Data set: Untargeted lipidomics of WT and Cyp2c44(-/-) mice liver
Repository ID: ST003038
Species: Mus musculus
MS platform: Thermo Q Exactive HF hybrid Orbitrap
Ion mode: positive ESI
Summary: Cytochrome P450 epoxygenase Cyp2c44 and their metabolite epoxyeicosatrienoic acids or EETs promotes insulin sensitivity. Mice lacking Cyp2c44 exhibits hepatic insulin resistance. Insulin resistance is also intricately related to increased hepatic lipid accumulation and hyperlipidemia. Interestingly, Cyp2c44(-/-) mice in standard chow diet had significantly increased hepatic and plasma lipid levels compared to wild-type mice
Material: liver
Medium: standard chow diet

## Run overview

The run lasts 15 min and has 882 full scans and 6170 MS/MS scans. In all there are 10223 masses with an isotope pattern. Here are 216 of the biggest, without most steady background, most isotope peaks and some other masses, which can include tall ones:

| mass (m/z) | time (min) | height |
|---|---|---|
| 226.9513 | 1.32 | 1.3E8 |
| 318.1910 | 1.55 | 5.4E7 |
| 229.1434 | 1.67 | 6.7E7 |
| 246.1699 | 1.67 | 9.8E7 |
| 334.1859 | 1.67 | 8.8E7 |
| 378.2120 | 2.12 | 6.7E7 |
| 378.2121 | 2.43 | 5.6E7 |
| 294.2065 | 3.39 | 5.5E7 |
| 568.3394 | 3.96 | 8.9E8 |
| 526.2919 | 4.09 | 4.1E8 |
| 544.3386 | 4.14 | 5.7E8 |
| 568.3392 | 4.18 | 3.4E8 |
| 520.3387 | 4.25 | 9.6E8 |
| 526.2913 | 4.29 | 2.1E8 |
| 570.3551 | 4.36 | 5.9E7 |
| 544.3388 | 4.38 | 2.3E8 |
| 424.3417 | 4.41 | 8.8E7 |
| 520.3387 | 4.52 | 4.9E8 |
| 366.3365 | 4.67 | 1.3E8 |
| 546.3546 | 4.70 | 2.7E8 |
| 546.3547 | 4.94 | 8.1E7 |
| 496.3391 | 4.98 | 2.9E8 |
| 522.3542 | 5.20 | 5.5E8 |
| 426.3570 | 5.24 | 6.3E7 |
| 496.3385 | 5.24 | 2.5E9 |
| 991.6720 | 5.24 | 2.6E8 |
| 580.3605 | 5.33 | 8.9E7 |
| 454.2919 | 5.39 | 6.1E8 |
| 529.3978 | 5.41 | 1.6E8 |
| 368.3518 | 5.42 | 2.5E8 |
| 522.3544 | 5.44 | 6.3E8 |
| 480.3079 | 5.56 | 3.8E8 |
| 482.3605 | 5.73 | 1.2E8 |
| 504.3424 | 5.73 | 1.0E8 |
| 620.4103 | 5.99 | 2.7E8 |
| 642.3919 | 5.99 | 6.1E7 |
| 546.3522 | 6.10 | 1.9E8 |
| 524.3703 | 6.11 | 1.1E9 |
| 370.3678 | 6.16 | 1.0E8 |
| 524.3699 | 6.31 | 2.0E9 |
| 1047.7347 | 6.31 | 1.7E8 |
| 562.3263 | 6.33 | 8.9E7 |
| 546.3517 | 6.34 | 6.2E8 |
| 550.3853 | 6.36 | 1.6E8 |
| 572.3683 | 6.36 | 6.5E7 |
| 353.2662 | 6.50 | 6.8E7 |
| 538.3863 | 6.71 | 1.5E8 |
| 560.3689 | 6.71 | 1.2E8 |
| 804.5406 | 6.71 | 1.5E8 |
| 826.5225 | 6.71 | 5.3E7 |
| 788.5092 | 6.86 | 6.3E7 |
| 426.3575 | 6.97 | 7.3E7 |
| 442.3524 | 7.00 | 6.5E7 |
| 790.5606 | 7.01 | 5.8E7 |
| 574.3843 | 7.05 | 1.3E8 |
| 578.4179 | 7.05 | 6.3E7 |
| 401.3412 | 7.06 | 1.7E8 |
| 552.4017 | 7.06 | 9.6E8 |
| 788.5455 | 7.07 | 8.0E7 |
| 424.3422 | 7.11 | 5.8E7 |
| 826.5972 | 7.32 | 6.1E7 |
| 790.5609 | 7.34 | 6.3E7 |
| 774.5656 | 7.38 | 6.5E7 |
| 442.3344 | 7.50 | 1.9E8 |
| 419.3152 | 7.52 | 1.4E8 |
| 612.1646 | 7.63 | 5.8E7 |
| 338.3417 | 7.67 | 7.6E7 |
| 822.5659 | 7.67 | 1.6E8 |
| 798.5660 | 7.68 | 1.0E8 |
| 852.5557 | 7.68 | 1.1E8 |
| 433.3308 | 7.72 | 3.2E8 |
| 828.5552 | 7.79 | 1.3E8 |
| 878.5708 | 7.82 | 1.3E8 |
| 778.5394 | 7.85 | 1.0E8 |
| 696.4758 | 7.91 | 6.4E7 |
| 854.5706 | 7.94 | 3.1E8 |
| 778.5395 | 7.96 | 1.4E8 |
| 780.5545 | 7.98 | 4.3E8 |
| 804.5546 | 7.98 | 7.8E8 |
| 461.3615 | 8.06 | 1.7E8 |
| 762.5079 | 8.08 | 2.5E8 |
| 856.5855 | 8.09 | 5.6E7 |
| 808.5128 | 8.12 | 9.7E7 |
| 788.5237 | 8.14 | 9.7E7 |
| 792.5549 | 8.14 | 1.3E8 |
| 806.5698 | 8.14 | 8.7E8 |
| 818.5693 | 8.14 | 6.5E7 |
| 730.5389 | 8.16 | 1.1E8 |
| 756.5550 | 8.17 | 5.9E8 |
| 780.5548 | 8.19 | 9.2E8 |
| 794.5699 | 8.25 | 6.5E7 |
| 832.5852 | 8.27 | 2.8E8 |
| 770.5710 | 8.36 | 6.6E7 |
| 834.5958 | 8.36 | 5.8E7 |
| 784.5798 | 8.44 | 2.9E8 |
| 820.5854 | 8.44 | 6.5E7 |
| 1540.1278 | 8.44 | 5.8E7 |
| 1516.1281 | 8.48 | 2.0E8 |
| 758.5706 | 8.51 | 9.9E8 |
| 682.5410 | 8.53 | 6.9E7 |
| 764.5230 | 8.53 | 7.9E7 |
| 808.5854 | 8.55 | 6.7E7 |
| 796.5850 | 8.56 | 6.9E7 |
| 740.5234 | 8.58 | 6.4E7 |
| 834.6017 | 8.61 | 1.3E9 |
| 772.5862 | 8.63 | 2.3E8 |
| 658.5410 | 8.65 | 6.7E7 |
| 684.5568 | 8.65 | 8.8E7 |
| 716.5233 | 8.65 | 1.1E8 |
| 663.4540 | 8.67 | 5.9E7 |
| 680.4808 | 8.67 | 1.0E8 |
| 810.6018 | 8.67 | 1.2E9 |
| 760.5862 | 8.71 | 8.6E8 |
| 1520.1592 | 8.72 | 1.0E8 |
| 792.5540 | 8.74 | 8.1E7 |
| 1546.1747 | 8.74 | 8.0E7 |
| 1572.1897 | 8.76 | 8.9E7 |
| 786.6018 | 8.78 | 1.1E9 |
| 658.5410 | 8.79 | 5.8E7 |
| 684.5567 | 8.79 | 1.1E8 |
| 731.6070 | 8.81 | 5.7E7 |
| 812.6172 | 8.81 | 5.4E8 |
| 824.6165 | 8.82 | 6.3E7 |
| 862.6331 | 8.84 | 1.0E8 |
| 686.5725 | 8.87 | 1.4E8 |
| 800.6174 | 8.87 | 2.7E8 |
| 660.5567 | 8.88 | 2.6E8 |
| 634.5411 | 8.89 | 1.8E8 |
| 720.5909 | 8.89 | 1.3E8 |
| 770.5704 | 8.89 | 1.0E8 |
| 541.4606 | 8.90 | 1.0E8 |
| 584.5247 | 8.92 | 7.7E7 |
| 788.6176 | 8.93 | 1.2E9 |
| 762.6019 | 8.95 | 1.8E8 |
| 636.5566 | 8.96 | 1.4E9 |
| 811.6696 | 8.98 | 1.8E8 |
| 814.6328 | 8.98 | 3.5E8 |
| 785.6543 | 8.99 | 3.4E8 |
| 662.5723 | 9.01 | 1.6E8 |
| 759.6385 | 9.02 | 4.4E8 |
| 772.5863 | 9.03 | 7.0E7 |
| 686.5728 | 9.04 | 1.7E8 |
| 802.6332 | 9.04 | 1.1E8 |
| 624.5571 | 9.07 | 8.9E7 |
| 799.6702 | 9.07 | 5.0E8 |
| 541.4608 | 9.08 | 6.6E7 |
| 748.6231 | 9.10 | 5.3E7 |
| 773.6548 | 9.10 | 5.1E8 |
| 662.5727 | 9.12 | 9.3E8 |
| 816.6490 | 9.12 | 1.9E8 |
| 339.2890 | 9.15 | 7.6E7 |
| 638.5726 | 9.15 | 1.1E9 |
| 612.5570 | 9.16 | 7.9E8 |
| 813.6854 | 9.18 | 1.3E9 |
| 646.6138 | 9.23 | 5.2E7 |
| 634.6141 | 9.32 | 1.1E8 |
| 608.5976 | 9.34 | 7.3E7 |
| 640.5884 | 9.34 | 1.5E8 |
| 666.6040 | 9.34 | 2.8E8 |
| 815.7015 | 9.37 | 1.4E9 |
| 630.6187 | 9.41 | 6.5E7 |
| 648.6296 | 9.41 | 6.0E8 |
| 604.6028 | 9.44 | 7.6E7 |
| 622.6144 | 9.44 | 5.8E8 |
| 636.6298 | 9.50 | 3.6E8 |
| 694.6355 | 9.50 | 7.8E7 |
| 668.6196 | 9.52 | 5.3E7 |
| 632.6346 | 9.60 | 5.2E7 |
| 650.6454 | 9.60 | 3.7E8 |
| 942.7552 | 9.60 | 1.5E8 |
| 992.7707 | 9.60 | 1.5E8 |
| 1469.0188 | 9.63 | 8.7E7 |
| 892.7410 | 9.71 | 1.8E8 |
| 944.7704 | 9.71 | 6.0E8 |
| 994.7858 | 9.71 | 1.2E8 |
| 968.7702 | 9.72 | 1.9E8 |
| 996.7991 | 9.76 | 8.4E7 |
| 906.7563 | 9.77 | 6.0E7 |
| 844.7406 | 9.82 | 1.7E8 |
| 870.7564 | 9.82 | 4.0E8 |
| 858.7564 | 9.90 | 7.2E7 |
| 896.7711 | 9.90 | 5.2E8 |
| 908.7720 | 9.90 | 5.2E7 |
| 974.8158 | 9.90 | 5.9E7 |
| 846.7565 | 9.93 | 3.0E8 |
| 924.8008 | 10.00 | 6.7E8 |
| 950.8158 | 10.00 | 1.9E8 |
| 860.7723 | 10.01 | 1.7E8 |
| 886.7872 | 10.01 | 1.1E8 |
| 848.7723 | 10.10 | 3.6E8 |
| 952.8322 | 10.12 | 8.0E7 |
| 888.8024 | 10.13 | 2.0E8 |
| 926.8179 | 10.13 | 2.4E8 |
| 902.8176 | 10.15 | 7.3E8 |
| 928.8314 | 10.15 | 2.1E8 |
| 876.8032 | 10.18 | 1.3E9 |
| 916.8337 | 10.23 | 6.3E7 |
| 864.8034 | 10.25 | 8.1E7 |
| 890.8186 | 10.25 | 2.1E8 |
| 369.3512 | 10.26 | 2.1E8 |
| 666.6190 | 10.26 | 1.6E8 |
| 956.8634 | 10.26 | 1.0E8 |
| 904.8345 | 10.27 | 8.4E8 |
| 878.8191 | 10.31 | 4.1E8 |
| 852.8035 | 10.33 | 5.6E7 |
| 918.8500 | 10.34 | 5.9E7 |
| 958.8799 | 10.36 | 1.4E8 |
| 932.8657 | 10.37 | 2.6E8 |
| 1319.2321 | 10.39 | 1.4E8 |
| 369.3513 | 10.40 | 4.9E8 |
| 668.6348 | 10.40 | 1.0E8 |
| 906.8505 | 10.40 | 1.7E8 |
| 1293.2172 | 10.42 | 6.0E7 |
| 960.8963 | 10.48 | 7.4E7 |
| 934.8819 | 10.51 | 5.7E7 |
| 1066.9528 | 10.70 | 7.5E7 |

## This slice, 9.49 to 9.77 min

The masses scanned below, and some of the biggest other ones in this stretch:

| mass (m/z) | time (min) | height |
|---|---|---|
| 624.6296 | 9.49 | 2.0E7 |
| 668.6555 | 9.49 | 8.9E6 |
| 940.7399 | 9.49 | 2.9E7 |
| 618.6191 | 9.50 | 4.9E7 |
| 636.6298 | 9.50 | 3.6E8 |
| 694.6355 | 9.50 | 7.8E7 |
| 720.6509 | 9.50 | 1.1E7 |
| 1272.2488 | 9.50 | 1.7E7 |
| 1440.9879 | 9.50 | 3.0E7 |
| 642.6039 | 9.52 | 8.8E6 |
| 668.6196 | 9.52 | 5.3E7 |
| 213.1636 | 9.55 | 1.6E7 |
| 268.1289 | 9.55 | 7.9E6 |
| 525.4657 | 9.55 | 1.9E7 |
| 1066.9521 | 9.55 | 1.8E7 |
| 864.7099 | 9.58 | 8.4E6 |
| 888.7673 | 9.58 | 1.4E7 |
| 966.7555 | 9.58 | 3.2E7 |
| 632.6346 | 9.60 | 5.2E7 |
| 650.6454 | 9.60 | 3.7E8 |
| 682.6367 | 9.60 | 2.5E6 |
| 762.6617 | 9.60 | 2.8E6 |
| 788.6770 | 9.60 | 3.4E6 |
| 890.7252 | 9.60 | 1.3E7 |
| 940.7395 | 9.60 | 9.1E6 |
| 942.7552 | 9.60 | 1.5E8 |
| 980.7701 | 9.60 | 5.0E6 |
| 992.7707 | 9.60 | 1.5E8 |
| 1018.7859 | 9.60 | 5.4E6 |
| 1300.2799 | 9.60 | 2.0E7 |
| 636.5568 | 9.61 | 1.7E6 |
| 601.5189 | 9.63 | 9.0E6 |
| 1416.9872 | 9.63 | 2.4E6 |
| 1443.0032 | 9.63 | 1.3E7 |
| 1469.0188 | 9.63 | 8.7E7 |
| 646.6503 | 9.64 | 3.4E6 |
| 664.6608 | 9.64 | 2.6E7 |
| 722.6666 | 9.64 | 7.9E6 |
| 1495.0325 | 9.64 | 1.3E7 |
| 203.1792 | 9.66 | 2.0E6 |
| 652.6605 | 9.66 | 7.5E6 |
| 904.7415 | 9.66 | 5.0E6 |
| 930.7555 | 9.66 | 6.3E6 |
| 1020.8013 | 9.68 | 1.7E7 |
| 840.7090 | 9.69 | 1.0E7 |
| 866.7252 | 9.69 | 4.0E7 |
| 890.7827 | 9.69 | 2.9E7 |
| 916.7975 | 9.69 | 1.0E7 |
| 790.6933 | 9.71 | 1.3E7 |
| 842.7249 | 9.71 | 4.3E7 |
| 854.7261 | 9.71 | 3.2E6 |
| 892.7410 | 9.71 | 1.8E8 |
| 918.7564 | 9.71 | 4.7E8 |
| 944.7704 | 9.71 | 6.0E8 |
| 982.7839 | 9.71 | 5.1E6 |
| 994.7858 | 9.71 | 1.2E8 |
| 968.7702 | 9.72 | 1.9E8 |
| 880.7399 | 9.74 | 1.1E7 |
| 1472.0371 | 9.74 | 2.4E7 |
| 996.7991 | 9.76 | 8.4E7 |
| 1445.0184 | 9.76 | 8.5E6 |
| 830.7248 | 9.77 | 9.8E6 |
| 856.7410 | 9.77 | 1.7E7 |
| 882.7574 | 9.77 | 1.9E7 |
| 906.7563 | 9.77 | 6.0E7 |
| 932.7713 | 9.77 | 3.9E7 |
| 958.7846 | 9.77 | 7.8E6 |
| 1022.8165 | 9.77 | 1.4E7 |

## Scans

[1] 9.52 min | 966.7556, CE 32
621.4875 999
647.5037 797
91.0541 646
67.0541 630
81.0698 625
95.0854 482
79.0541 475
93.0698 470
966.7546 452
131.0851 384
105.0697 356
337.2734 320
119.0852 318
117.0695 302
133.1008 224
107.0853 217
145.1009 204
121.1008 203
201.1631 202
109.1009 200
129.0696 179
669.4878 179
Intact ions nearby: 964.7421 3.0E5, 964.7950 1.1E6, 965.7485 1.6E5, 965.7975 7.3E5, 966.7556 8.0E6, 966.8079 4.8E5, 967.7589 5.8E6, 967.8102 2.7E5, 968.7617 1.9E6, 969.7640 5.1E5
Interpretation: triacylglycerol; TG 60:13; C63H96O6; [M+NH4]+.
Fragment ions: 67.0541: C5H7+; 79.0541: C6H7+; 81.0698: C6H9+; 91.0541: C7H7+; 93.0698: C7H9+; 95.0854: C7H11+; 105.0697: C8H9+; 107.0853: C8H11+; 109.1009: C8H13+; 117.0695: C9H9+; 119.0852: C9H11+; 129.0696: C10H9+; 131.0851: C10H11+; 133.1008: C10H13+; 145.1009: C11H13+; 201.1631: C15H21+; 337.2734: C21H37O3+; 621.4875: C41H65O4+; 647.5037: C43H67O4+; 669.4878: C45H65O4+; 966.7546: precursor

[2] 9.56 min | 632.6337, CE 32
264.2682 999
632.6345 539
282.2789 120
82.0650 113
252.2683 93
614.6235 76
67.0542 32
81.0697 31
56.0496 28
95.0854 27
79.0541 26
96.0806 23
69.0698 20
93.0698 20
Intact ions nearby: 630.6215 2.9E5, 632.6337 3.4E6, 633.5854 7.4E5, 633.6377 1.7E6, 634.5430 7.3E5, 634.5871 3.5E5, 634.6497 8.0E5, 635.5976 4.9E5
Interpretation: Ion formula C42H82NO2+; adduct and structure open. Estimated probability 1.00. Likely class: Sphingolipids.
Fragment ions: 82.0650: C5H8N+; 252.2683: C17H34N+; 264.2682: C18H34N+; 282.2789: C18H36NO+; 614.6235: C42H80NO+ (loss of H2O); 632.6345: precursor

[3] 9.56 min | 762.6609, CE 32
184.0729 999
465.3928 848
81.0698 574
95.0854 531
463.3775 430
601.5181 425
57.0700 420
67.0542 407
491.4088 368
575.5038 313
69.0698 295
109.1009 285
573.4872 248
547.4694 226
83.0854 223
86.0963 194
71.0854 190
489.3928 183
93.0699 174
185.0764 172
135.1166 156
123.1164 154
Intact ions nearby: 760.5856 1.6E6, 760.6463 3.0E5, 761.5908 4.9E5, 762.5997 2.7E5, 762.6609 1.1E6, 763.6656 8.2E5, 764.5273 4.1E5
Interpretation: Level 4: C47H88NO6+.
Fragment ions: 57.0700: C4H9+; 67.0542: C5H7+; 69.0698: C5H9+; 71.0854: C5H11+; 81.0698: C6H9+; 83.0854: C6H11+; 86.0963: C5H12N+; 93.0699: C7H9+; 95.0854: C7H11+; 109.1009: C8H13+; 135.1166: C10H15+; 463.3775: C29H51O4+; 465.3928: C29H53O4+; 489.3928: C31H53O4+; 491.4088: C31H55O4+; 547.4694: C35H63O4+; 573.4872: C37H65O4+; 575.5038: C37H67O4+; 601.5181: C39H69O4+

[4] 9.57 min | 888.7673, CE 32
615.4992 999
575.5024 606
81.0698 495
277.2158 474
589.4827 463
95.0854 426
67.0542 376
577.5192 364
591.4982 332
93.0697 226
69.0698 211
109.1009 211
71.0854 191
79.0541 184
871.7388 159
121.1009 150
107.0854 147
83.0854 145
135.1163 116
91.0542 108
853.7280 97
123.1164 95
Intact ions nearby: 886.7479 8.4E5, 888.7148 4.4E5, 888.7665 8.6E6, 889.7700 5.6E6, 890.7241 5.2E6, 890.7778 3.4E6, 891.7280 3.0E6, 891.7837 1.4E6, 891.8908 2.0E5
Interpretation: Ion formula C55H102NO7+; adduct and structure open. Estimated probability 1.00. Likely class: Glycerolipids.
Fragment ions: 67.0542: C5H7+; 69.0698: C5H9+; 71.0854: C5H11+; 79.0541: C6H7+; 81.0698: C6H9+; 83.0854: C6H11+; 91.0542: C7H7+; 93.0697: C7H9+; 95.0854: C7H11+; 107.0854: C8H11+; 109.1009: C8H13+; 135.1163: C10H15+; 277.2158: C18H29O2+; 575.5024: C37H67O4+; 577.5192: C37H69O4+; 589.4827: C37H65O5+; 591.4982: C37H67O5+; 615.4992: C39H67O5+; 853.7280: C55H97O6+ (loss of H2O + NH3); 871.7388: C55H99O7+ (loss of NH3)

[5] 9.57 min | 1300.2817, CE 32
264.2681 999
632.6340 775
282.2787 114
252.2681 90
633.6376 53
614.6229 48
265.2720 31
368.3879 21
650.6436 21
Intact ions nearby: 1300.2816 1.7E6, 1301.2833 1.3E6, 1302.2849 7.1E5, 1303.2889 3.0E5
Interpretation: Ion formula C84H167N2O6+; adduct and structure open. Estimated probability 0.96.
Fragment ions: 252.2681: C17H34N+; 264.2681: C18H34N+; 282.2787: C18H36NO+

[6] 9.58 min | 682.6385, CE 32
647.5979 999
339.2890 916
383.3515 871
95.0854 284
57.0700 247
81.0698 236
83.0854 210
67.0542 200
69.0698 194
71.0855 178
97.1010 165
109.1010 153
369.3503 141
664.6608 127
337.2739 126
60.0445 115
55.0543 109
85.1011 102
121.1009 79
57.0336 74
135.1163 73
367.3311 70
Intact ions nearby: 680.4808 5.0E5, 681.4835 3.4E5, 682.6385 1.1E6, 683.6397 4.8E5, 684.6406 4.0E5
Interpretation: Ion formula C42H84NO5+; adduct and structure open. Estimated probability 1.00.
Fragment ions: 55.0543: C4H7+; 57.0336: C3H5O+; 57.0700: C4H9+; 67.0542: C5H7+; 69.0698: C5H9+; 71.0855: C5H11+; 81.0698: C6H9+; 83.0854: C6H11+; 85.1011: C6H13+; 95.0854: C7H11+; 97.1010: C7H13+; 109.1010: C8H13+; 135.1163: C10H15+; 337.2739: C21H37O3+; 339.2890: C21H39O3+; 369.3503: C27H45+; 383.3515: C24H47O3+; 647.5979: C42H79O4+ (loss of H2O + NH3)

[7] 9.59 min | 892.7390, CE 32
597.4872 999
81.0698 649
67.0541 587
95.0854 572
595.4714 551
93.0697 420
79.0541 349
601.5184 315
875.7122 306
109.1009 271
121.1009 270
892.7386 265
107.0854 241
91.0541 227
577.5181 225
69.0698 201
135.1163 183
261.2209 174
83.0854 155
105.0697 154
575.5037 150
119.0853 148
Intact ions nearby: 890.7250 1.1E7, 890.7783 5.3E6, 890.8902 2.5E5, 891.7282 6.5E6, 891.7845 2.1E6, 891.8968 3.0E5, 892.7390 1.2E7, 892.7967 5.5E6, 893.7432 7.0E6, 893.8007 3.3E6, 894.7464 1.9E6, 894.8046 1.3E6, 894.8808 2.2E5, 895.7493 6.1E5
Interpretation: [M+NH4]+ of TG 54:8, C57H94O6 (rule-based lipid annotation).
Fragment ions: 67.0541: C5H7+; 69.0698: C5H9+; 79.0541: C6H7+; 81.0698: C6H9+; 83.0854: C6H11+; 91.0541: C7H7+; 93.0697: C7H9+; 95.0854: C7H11+; 105.0697: C8H9+; 107.0854: C8H11+; 109.1009: C8H13+; 119.0853: C9H11+; 135.1163: C10H15+; 261.2209: C18H29O+; 575.5037: C37H67O4+; 577.5181: C37H69O4+; 595.4714: C39H63O4+; 597.4872: C39H65O4+; 601.5184: C39H69O4+; 875.7122: C57H95O6+ (loss of NH3); 892.7386: precursor

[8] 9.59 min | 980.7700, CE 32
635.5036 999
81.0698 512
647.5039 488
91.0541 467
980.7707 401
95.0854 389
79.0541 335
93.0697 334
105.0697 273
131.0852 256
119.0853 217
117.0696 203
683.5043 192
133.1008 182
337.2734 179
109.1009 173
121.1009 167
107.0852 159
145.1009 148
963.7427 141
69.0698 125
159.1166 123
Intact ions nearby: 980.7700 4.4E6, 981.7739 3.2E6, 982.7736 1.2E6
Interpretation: triacylglycerol; TG 61:13; C64H98O6; [M+NH4]+.
Fragment ions: 69.0698: C5H9+; 79.0541: C6H7+; 81.0698: C6H9+; 91.0541: C7H7+; 93.0697: C7H9+; 95.0854: C7H11+; 105.0697: C8H9+; 107.0852: C8H11+; 109.1009: C8H13+; 117.0696: C9H9+; 119.0853: C9H11+; 131.0852: C10H11+; 133.1008: C10H13+; 145.1009: C11H13+; 159.1166: C12H15+; 337.2734: C21H37O3+; 635.5036: C42H67O4+; 647.5039: C43H67O4+; 683.5043: C46H67O4+; 963.7427: C64H99O6+ (loss of NH3); 980.7707: precursor

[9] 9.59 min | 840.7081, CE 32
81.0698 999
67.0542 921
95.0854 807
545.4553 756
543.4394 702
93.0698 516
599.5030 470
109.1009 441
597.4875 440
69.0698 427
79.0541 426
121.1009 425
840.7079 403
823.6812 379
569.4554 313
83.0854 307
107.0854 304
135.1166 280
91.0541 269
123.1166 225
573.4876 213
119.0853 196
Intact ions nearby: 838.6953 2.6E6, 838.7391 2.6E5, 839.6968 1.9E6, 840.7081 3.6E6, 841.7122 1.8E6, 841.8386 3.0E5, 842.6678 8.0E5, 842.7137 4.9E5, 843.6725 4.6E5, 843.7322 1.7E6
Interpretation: Lipid: TG 50:6 (C53H90O6, [M+NH4]+).
Fragment ions: 67.0542: C5H7+; 69.0698: C5H9+; 79.0541: C6H7+; 81.0698: C6H9+; 83.0854: C6H11+; 91.0541: C7H7+; 93.0698: C7H9+; 95.0854: C7H11+; 107.0854: C8H11+; 109.1009: C8H13+; 119.0853: C9H11+; 135.1166: C10H15+; 543.4394: C35H59O4+; 545.4553: C35H61O4+; 569.4554: C37H61O4+; 573.4876: C37H65O4+; 597.4875: C39H65O4+; 599.5030: C39H67O4+; 823.6812: C53H91O6+ (loss of NH3); 840.7079: precursor

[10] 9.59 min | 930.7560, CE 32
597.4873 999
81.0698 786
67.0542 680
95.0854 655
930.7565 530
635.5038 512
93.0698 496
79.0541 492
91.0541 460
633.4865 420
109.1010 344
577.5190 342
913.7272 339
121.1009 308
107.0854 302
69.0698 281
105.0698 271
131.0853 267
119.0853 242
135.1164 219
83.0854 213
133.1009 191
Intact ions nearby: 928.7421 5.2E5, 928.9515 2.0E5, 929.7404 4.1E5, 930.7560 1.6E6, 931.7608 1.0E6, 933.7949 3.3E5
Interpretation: triacylglycerol; TG 57:10; C60H96O6; [M+NH4]+.
Fragment ions: 67.0542: C5H7+; 69.0698: C5H9+; 79.0541: C6H7+; 81.0698: C6H9+; 83.0854: C6H11+; 91.0541: C7H7+; 93.0698: C7H9+; 95.0854: C7H11+; 105.0698: C8H9+; 107.0854: C8H11+; 109.1010: C8H13+; 119.0853: C9H11+; 131.0853: C10H11+; 133.1009: C10H13+; 135.1164: C10H15+; 577.5190: C37H69O4+; 597.4873: C39H65O4+; 633.4865: C42H65O4+; 635.5038: C42H67O4+; 913.7272: C60H97O6+ (loss of NH3); 930.7565: precursor

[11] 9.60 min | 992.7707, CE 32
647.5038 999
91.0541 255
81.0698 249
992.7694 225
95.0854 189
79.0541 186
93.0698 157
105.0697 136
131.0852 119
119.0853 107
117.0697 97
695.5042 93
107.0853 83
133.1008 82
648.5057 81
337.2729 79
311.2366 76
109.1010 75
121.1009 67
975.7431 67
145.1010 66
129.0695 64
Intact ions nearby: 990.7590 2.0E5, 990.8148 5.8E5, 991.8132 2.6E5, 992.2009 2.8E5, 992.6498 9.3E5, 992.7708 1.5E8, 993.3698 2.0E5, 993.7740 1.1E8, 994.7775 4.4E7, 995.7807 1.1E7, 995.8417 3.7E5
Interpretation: [M+NH4]+ of TG 62:14, C65H98O6 (rule-based lipid annotation). Sum composition; the individual chains are not resolved.
Fragment ions: 79.0541: C6H7+; 81.0698: C6H9+; 91.0541: C7H7+; 93.0698: C7H9+; 95.0854: C7H11+; 105.0697: C8H9+; 107.0853: C8H11+; 109.1010: C8H13+; 117.0697: C9H9+; 119.0853: C9H11+; 129.0695: C10H9+; 131.0852: C10H11+; 133.1008: C10H13+; 145.1010: C11H13+; 311.2366: C22H31O+; 337.2729: C21H37O3+; 647.5038: C43H67O4+; 695.5042: C47H67O4+; 975.7431: C65H99O6+ (loss of NH3); 992.7694: precursor

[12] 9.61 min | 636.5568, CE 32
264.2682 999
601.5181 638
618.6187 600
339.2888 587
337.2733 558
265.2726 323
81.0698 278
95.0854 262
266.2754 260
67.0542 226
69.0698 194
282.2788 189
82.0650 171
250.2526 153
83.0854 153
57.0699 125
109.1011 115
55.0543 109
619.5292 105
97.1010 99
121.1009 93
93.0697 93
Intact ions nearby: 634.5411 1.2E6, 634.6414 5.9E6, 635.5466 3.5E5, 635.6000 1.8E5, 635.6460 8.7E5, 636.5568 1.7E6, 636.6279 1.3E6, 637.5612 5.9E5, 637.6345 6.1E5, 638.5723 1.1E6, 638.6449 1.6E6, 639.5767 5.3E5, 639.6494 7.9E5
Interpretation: Ion formula C39H74NO5+; adduct and structure open. Estimated probability 0.99. Likely class: Glycerolipids.
Fragment ions: 55.0543: C4H7+; 57.0699: C4H9+; 67.0542: C5H7+; 69.0698: C5H9+; 81.0698: C6H9+; 83.0854: C6H11+; 93.0697: C7H9+; 95.0854: C7H11+; 97.1010: C7H13+; 109.1011: C8H13+; 250.2526: C17H32N+; 264.2682: C18H34N+; 282.2788: C18H36NO+; 337.2733: C21H37O3+; 339.2888: C21H39O3+; 601.5181: C39H69O4+ (loss of H2O + NH3); 619.5292: C39H71O5+ (loss of NH3)

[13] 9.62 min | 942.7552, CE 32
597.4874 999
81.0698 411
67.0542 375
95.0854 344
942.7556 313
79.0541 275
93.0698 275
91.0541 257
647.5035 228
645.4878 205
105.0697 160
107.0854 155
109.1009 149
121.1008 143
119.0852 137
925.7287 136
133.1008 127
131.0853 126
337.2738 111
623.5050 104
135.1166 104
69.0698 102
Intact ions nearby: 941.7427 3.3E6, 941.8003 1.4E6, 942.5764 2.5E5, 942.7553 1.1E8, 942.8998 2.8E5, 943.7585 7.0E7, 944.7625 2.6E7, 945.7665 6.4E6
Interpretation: Level 3: TG 58:11 | C61H96O6 | [M+NH4]+.
Fragment ions: 67.0542: C5H7+; 69.0698: C5H9+; 79.0541: C6H7+; 81.0698: C6H9+; 91.0541: C7H7+; 93.0698: C7H9+; 95.0854: C7H11+; 105.0697: C8H9+; 107.0854: C8H11+; 109.1009: C8H13+; 119.0852: C9H11+; 131.0853: C10H11+; 133.1008: C10H13+; 135.1166: C10H15+; 337.2738: C21H37O3+; 597.4874: C39H65O4+; 645.4878: C43H65O4+; 647.5035: C43H67O4+; 925.7287: C61H97O6+ (loss of NH3); 942.7556: precursor

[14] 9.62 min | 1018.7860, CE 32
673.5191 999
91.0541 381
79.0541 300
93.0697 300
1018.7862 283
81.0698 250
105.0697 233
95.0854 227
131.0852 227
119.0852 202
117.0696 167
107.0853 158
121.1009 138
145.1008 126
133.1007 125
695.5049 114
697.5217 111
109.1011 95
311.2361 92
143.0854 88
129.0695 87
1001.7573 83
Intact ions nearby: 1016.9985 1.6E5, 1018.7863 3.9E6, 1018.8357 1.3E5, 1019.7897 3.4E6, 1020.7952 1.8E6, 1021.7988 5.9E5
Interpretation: Ion C67H104NO6+, likely [M+NH4]+ of C67H100O6; structure open. Estimated probability 0.97. Likely class: Glycerolipids.
Fragment ions: 79.0541: C6H7+; 81.0698: C6H9+; 91.0541: C7H7+; 93.0697: C7H9+; 95.0854: C7H11+; 105.0697: C8H9+; 107.0853: C8H11+; 109.1011: C8H13+; 117.0696: C9H9+; 119.0852: C9H11+; 129.0695: C10H9+; 131.0852: C10H11+; 133.1007: C10H13+; 143.0854: C11H11+; 145.1008: C11H13+; 311.2361: C22H31O+; 673.5191: C45H69O4+; 695.5049: C47H67O4+; 1001.7573: C67H101O6+ (loss of NH3); 1018.7862: precursor

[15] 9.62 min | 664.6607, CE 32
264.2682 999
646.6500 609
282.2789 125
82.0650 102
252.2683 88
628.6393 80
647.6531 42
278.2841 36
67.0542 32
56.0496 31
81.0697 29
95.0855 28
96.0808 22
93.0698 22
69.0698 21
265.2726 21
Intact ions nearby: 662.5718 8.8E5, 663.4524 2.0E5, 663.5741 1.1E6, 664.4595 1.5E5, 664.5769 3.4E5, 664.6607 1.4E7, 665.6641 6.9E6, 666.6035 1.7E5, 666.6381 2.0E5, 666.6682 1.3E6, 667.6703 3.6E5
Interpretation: Fragments are those of a ceramide. Mass fits Cer 18:1;O2/25:0, C43H85NO3, as [M+H]+.
Fragment ions: 82.0650: C5H8N+; 252.2683: C17H34N+; 264.2682: C18H34N+; 282.2789: C18H36NO+; 628.6393: C43H82NO+ (loss of 2 H2O); 646.6500: C43H84NO2+ (loss of H2O)

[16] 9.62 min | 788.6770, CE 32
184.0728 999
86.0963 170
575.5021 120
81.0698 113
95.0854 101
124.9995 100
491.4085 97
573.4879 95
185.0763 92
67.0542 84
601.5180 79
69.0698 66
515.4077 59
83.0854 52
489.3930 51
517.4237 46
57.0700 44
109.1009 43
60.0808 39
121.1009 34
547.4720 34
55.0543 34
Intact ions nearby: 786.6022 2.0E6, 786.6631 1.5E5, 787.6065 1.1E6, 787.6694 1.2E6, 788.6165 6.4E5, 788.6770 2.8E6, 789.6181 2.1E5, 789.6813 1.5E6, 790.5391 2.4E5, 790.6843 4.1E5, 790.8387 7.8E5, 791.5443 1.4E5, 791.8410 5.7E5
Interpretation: Low-mass fragments fit 95.0854 C7H11+, 86.0963 C5H12N+, 83.0854 C6H11+, 81.0698 C6H9+, 69.0698 C5H9+, 67.0542 C5H7+. No formula scored well. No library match.

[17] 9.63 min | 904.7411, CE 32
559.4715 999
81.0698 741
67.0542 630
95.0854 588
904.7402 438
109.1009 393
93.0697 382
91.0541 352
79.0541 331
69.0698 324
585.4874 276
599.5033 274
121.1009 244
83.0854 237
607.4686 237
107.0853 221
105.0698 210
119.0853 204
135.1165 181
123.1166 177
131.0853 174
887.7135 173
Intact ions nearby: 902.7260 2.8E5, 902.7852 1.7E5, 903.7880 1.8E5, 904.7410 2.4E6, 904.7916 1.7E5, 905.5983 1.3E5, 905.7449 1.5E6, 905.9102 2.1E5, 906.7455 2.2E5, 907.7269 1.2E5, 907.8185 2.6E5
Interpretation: triacylglycerol; TG 55:9; C58H94O6; [M+NH4]+.
Fragment ions: 67.0542: C5H7+; 69.0698: C5H9+; 79.0541: C6H7+; 81.0698: C6H9+; 83.0854: C6H11+; 91.0541: C7H7+; 93.0697: C7H9+; 95.0854: C7H11+; 105.0698: C8H9+; 107.0853: C8H11+; 109.1009: C8H13+; 119.0853: C9H11+; 131.0853: C10H11+; 135.1165: C10H15+; 559.4715: C36H63O4+; 585.4874: C38H65O4+; 599.5033: C39H67O4+; 607.4686: C40H63O4+; 887.7135: C58H95O6+ (loss of NH3); 904.7402: precursor

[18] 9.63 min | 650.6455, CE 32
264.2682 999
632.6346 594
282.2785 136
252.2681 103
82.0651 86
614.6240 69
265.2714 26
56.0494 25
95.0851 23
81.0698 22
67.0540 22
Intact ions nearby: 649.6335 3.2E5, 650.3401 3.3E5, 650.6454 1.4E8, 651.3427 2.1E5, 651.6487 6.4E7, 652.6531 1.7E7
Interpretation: Fragments are those of a ceramide. Mass fits Cer 18:1;O2/24:0, C42H83NO3, as [M+H]+.
Fragment ions: 82.0651: C5H8N+; 252.2681: C17H34N+; 264.2682: C18H34N+; 282.2785: C18H36NO+; 614.6240: C42H80NO+ (loss of 2 H2O); 632.6346: C42H82NO2+ (loss of H2O)

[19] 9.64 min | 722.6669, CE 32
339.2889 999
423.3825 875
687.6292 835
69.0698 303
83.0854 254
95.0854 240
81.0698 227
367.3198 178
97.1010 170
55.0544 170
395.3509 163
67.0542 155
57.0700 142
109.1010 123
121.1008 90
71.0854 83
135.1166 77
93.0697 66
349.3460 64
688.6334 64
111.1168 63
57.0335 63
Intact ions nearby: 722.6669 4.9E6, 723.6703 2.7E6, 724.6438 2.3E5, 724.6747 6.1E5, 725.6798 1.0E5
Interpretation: DG 18:1_24:1, C45H84O5, [M+NH4]+; diacylglycerol by its class-specific fragments.
Fragment ions: 55.0544: C4H7+; 57.0335: C3H5O+; 57.0700: C4H9+; 67.0542: C5H7+; 69.0698: C5H9+; 71.0854: C5H11+; 81.0698: C6H9+; 83.0854: C6H11+; 93.0697: C7H9+; 95.0854: C7H11+; 97.1010: C7H13+; 109.1010: C8H13+; 111.1168: C8H15+; 135.1166: C10H15+; 339.2889: C21H39O3+; 349.3460: C24H45O+; 367.3198: C23H43O3+; 395.3509: C25H47O3+; 423.3825: C27H51O3+; 687.6292: C45H83O4+ (loss of H2O + NH3)

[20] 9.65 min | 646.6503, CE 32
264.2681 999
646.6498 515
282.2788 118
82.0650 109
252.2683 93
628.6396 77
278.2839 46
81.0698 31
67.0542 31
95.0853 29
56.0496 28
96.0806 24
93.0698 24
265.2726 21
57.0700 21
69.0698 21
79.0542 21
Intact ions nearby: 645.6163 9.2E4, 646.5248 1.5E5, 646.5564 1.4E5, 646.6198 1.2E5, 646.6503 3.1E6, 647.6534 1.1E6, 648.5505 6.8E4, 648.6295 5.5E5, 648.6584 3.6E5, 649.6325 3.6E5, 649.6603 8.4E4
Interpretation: Elutes with scan 15, and the two masses fit one molecule, C43H85NO3, as [M+H]+ there and [M+H-H2O]+ here. The ion is then C43H84NO2+.
Fragment ions: 82.0650: C5H8N+; 252.2683: C17H34N+; 264.2681: C18H34N+; 278.2839: C19H36N+; 282.2788: C18H36NO+; 628.6396: C43H82NO+ (loss of H2O); 646.6498: precursor

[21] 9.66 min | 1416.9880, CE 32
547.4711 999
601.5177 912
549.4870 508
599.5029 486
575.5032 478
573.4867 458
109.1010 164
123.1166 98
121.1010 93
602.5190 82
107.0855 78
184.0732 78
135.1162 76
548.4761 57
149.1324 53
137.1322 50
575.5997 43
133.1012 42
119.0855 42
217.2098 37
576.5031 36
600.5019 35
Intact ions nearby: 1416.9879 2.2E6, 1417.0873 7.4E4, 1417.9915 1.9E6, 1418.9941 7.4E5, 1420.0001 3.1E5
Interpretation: Tentative composition C77H144NO17P2+. Much of the strong signal is not assigned to this ion.

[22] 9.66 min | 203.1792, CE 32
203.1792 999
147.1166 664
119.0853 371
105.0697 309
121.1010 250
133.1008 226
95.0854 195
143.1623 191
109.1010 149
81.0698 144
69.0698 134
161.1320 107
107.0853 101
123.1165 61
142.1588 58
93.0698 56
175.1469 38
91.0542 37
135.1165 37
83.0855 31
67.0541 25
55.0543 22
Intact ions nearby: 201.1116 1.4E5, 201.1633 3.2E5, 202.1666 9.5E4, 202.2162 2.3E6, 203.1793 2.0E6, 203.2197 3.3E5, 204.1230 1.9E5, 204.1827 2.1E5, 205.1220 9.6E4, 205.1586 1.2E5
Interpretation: Ion formula C15H23+; adduct and structure open. Estimated probability 1.00.
Fragment ions: 69.0698: C5H9+; 81.0698: C6H9+; 83.0855: C6H11+; 91.0542: C7H7+; 93.0698: C7H9+; 95.0854: C7H11+; 105.0697: C8H9+ (loss of C7H14); 107.0853: C8H11+ (loss of C7H12); 109.1010: C8H13+ (loss of C7H10); 119.0853: C9H11+ (loss of C6H12); 133.1008: C10H13+ (loss of C5H10); 135.1165: C10H15+ (loss of C5H8); 147.1166: C11H15+ (loss of C4H8); 161.1320: C12H17+ (loss of C3H6); 175.1469: C13H19+ (loss of C2H4); 203.1792: precursor

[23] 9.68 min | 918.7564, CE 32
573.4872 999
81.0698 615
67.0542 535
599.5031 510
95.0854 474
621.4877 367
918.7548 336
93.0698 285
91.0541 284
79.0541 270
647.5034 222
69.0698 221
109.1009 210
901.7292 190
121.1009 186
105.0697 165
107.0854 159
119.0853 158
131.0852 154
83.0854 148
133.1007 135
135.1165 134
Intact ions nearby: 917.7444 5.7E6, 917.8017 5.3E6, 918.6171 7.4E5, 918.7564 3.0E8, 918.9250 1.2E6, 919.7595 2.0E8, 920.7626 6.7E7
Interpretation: Level 3: TG 56:9 | C59H96O6 | [M+NH4]+. Only the total of carbons and double bonds is known.
Fragment ions: 67.0542: C5H7+; 69.0698: C5H9+; 79.0541: C6H7+; 81.0698: C6H9+; 83.0854: C6H11+; 91.0541: C7H7+; 93.0698: C7H9+; 95.0854: C7H11+; 105.0697: C8H9+; 107.0854: C8H11+; 109.1009: C8H13+; 119.0853: C9H11+; 131.0852: C10H11+; 133.1007: C10H13+; 135.1165: C10H15+; 573.4872: C37H65O4+; 599.5031: C39H67O4+; 621.4877: C41H65O4+; 647.5034: C43H67O4+; 901.7292: C59H97O6+ (loss of NH3); 918.7548: precursor

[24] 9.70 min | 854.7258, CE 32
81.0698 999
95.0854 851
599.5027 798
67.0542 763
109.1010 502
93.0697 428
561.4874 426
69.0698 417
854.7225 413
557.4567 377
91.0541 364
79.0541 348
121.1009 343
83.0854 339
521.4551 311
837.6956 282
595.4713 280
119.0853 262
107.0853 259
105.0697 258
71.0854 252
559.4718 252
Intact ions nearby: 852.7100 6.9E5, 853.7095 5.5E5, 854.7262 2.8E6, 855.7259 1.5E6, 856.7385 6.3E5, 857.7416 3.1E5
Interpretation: Level 3: TG 51:6 | C54H92O6 | [M+NH4]+.
Fragment ions: 67.0542: C5H7+; 69.0698: C5H9+; 71.0854: C5H11+; 79.0541: C6H7+; 81.0698: C6H9+; 83.0854: C6H11+; 91.0541: C7H7+; 93.0697: C7H9+; 95.0854: C7H11+; 105.0697: C8H9+; 107.0853: C8H11+; 109.1010: C8H13+; 119.0853: C9H11+; 521.4551: C33H61O4+; 557.4567: C36H61O4+; 559.4718: C36H63O4+; 561.4874: C36H65O4+; 595.4713: C39H63O4+; 599.5027: C39H67O4+; 837.6956: C54H93O6+ (loss of NH3); 854.7225: precursor

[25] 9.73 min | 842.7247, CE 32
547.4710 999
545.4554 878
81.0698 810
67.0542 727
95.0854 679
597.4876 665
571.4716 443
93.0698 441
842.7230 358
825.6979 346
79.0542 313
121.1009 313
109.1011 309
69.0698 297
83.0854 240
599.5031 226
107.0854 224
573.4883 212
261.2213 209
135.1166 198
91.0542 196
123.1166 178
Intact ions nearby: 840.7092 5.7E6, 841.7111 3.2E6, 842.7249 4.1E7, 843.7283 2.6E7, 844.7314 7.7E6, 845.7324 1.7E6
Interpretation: Lipid: TG 50:5 (C53H92O6, [M+NH4]+). Sum composition; the individual chains are not resolved.
Fragment ions: 67.0542: C5H7+; 69.0698: C5H9+; 79.0542: C6H7+; 81.0698: C6H9+; 83.0854: C6H11+; 91.0542: C7H7+; 93.0698: C7H9+; 95.0854: C7H11+; 107.0854: C8H11+; 109.1011: C8H13+; 135.1166: C10H15+; 261.2213: C18H29O+; 545.4554: C35H61O4+; 547.4710: C35H63O4+; 571.4716: C37H63O4+; 573.4883: C37H65O4+; 597.4876: C39H65O4+; 599.5031: C39H67O4+; 825.6979: C53H93O6+ (loss of NH3); 842.7230: precursor

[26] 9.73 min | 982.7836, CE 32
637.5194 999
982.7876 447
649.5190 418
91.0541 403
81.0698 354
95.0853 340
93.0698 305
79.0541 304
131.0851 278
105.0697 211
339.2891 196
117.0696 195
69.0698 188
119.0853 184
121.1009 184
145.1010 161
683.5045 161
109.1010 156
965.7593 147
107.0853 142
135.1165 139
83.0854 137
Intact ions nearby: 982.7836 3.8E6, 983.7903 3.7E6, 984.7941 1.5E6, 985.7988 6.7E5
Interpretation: [M+NH4]+ of TG 61:12, C64H100O6 (rule-based lipid annotation).
Fragment ions: 69.0698: C5H9+; 79.0541: C6H7+; 81.0698: C6H9+; 83.0854: C6H11+; 91.0541: C7H7+; 93.0698: C7H9+; 95.0853: C7H11+; 105.0697: C8H9+; 107.0853: C8H11+; 109.1010: C8H13+; 117.0696: C9H9+; 119.0853: C9H11+; 131.0851: C10H11+; 135.1165: C10H15+; 145.1010: C11H13+; 339.2891: C21H39O3+; 637.5194: C42H69O4+; 649.5190: C43H69O4+; 683.5045: C46H67O4+; 965.7593: C64H101O6+ (loss of NH3); 982.7876: precursor

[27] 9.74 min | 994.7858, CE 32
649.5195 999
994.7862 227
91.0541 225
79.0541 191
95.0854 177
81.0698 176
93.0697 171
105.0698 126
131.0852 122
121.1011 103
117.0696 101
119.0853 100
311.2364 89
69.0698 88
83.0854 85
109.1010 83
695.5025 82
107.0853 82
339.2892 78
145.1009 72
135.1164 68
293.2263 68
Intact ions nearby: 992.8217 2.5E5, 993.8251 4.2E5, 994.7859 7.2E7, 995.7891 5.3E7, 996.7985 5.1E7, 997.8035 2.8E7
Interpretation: triacylglycerol; TG 62:13; C65H100O6; [M+NH4]+.
Fragment ions: 69.0698: C5H9+; 79.0541: C6H7+; 81.0698: C6H9+; 83.0854: C6H11+; 91.0541: C7H7+; 93.0697: C7H9+; 95.0854: C7H11+; 105.0698: C8H9+; 107.0853: C8H11+; 109.1010: C8H13+; 117.0696: C9H9+; 119.0853: C9H11+; 131.0852: C10H11+; 135.1164: C10H15+; 145.1009: C11H13+; 293.2263: C22H29+; 311.2364: C22H31O+; 339.2892: C21H39O3+; 649.5195: C43H69O4+; 695.5025: C47H67O4+; 994.7862: precursor

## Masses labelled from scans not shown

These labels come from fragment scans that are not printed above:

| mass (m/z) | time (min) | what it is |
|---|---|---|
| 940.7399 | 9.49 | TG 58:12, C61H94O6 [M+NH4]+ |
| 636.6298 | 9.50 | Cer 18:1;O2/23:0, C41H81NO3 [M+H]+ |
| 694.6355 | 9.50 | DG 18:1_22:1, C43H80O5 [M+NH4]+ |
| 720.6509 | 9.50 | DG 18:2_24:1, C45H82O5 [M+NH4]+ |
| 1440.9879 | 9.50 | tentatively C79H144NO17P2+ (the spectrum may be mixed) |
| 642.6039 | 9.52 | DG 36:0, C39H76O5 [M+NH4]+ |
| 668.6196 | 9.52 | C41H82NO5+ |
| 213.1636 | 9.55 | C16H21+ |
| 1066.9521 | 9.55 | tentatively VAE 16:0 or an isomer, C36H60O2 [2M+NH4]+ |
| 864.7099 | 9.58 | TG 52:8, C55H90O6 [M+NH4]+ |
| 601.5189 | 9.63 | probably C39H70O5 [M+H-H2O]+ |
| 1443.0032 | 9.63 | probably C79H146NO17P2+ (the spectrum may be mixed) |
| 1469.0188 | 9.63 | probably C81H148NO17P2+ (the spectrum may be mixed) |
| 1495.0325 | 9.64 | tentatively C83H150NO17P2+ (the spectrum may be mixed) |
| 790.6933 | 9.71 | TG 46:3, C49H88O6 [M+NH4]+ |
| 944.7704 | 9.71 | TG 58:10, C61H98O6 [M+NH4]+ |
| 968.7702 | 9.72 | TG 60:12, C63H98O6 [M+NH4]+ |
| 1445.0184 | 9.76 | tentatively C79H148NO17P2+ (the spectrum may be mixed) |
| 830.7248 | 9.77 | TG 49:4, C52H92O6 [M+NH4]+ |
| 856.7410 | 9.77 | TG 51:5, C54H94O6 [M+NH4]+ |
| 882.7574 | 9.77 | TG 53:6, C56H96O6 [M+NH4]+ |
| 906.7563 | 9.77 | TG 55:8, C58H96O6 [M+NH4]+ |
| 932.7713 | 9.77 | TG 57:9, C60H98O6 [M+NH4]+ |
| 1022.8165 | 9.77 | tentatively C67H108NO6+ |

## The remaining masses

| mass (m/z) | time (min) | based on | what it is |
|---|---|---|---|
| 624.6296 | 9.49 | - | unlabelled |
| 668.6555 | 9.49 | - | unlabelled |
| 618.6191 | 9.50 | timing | probably [M+H-H2O]+ of the molecule that gives 636.6298 (Cer 18:1;O2/23:0) |
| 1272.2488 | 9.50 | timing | probably [2M+H]+ of the molecule that gives 636.6298 (Cer 18:1;O2/23:0) |
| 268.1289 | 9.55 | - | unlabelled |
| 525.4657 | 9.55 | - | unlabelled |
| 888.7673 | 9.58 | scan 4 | C55H102NO7+ |
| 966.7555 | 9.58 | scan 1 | TG 60:13, C63H96O6 [M+NH4]+ |
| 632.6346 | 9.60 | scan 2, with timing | probably [M+H-H2O]+ of the molecule that gives 650.6454 (Cer 18:1;O2/24:0) |
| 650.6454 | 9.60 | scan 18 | Cer 18:1;O2/24:0, C42H83NO3 [M+H]+ |
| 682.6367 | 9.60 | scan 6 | C42H84NO5+ |
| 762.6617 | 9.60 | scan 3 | C47H88NO6+ |
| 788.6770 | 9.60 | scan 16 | unlabelled |
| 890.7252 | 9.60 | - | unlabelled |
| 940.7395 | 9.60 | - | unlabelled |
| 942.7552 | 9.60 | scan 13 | TG 58:11, C61H96O6 [M+NH4]+ |
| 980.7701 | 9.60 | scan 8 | TG 61:13, C64H98O6 [M+NH4]+ |
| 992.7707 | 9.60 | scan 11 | TG 62:14, C65H98O6 [M+NH4]+ |
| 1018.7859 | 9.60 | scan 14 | probably C67H100O6 [M+NH4]+ |
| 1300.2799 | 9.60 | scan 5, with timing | probably [2M+H]+ of the molecule that gives 650.6454 (Cer 18:1;O2/24:0) |
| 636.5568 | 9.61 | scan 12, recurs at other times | C39H74NO5+ (perhaps background, or a peak's tail) |
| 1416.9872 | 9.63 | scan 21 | tentatively C77H144NO17P2+ (the spectrum may be mixed) |
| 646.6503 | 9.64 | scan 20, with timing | probably [M+H-H2O]+ of the molecule that gives 664.6608 (Cer 18:1;O2/25:0) |
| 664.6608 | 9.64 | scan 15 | Cer 18:1;O2/25:0, C43H85NO3 [M+H]+ |
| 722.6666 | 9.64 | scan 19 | DG 18:1_24:1, C45H84O5 [M+NH4]+ |
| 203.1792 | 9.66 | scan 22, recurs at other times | C15H23+ (perhaps background, or a peak's tail) |
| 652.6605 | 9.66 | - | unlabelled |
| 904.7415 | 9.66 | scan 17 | TG 55:9, C58H94O6 [M+NH4]+ |
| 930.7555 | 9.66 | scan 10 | TG 57:10, C60H96O6 [M+NH4]+ |
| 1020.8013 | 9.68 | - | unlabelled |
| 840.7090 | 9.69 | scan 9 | TG 50:6, C53H90O6 [M+NH4]+ |
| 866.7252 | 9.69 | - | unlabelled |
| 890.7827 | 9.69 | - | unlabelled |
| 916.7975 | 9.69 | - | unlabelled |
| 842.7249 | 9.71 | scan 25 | TG 50:5, C53H92O6 [M+NH4]+ |
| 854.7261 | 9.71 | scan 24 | TG 51:6, C54H92O6 [M+NH4]+ |
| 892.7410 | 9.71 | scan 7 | TG 54:8, C57H94O6 [M+NH4]+ |
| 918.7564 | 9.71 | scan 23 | TG 56:9, C59H96O6 [M+NH4]+ |
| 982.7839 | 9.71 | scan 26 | TG 61:12, C64H100O6 [M+NH4]+ |
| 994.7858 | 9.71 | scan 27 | TG 62:13, C65H100O6 [M+NH4]+ |
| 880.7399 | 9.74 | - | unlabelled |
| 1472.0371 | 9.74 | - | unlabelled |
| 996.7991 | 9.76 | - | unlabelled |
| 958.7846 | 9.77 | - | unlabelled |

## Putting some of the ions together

- At 9.50 min, 3 masses probably come from one molecule, Cer 18:1;O2/23:0 (C41H81NO3): 636.6298 [M+H]+, 618.6191 [M+H-H2O]+ and 1272.2488 [2M+H]+.
- At 9.60 min, 3 masses probably come from one molecule, Cer 18:1;O2/24:0 (C42H83NO3): 650.6454 [M+H]+, 632.6346 [M+H-H2O]+ and 1300.2799 [2M+H]+.
- At 9.64 min, 2 masses probably come from one molecule, Cer 18:1;O2/25:0 (C43H85NO3): 664.6608 [M+H]+ and 646.6503 [M+H-H2O]+.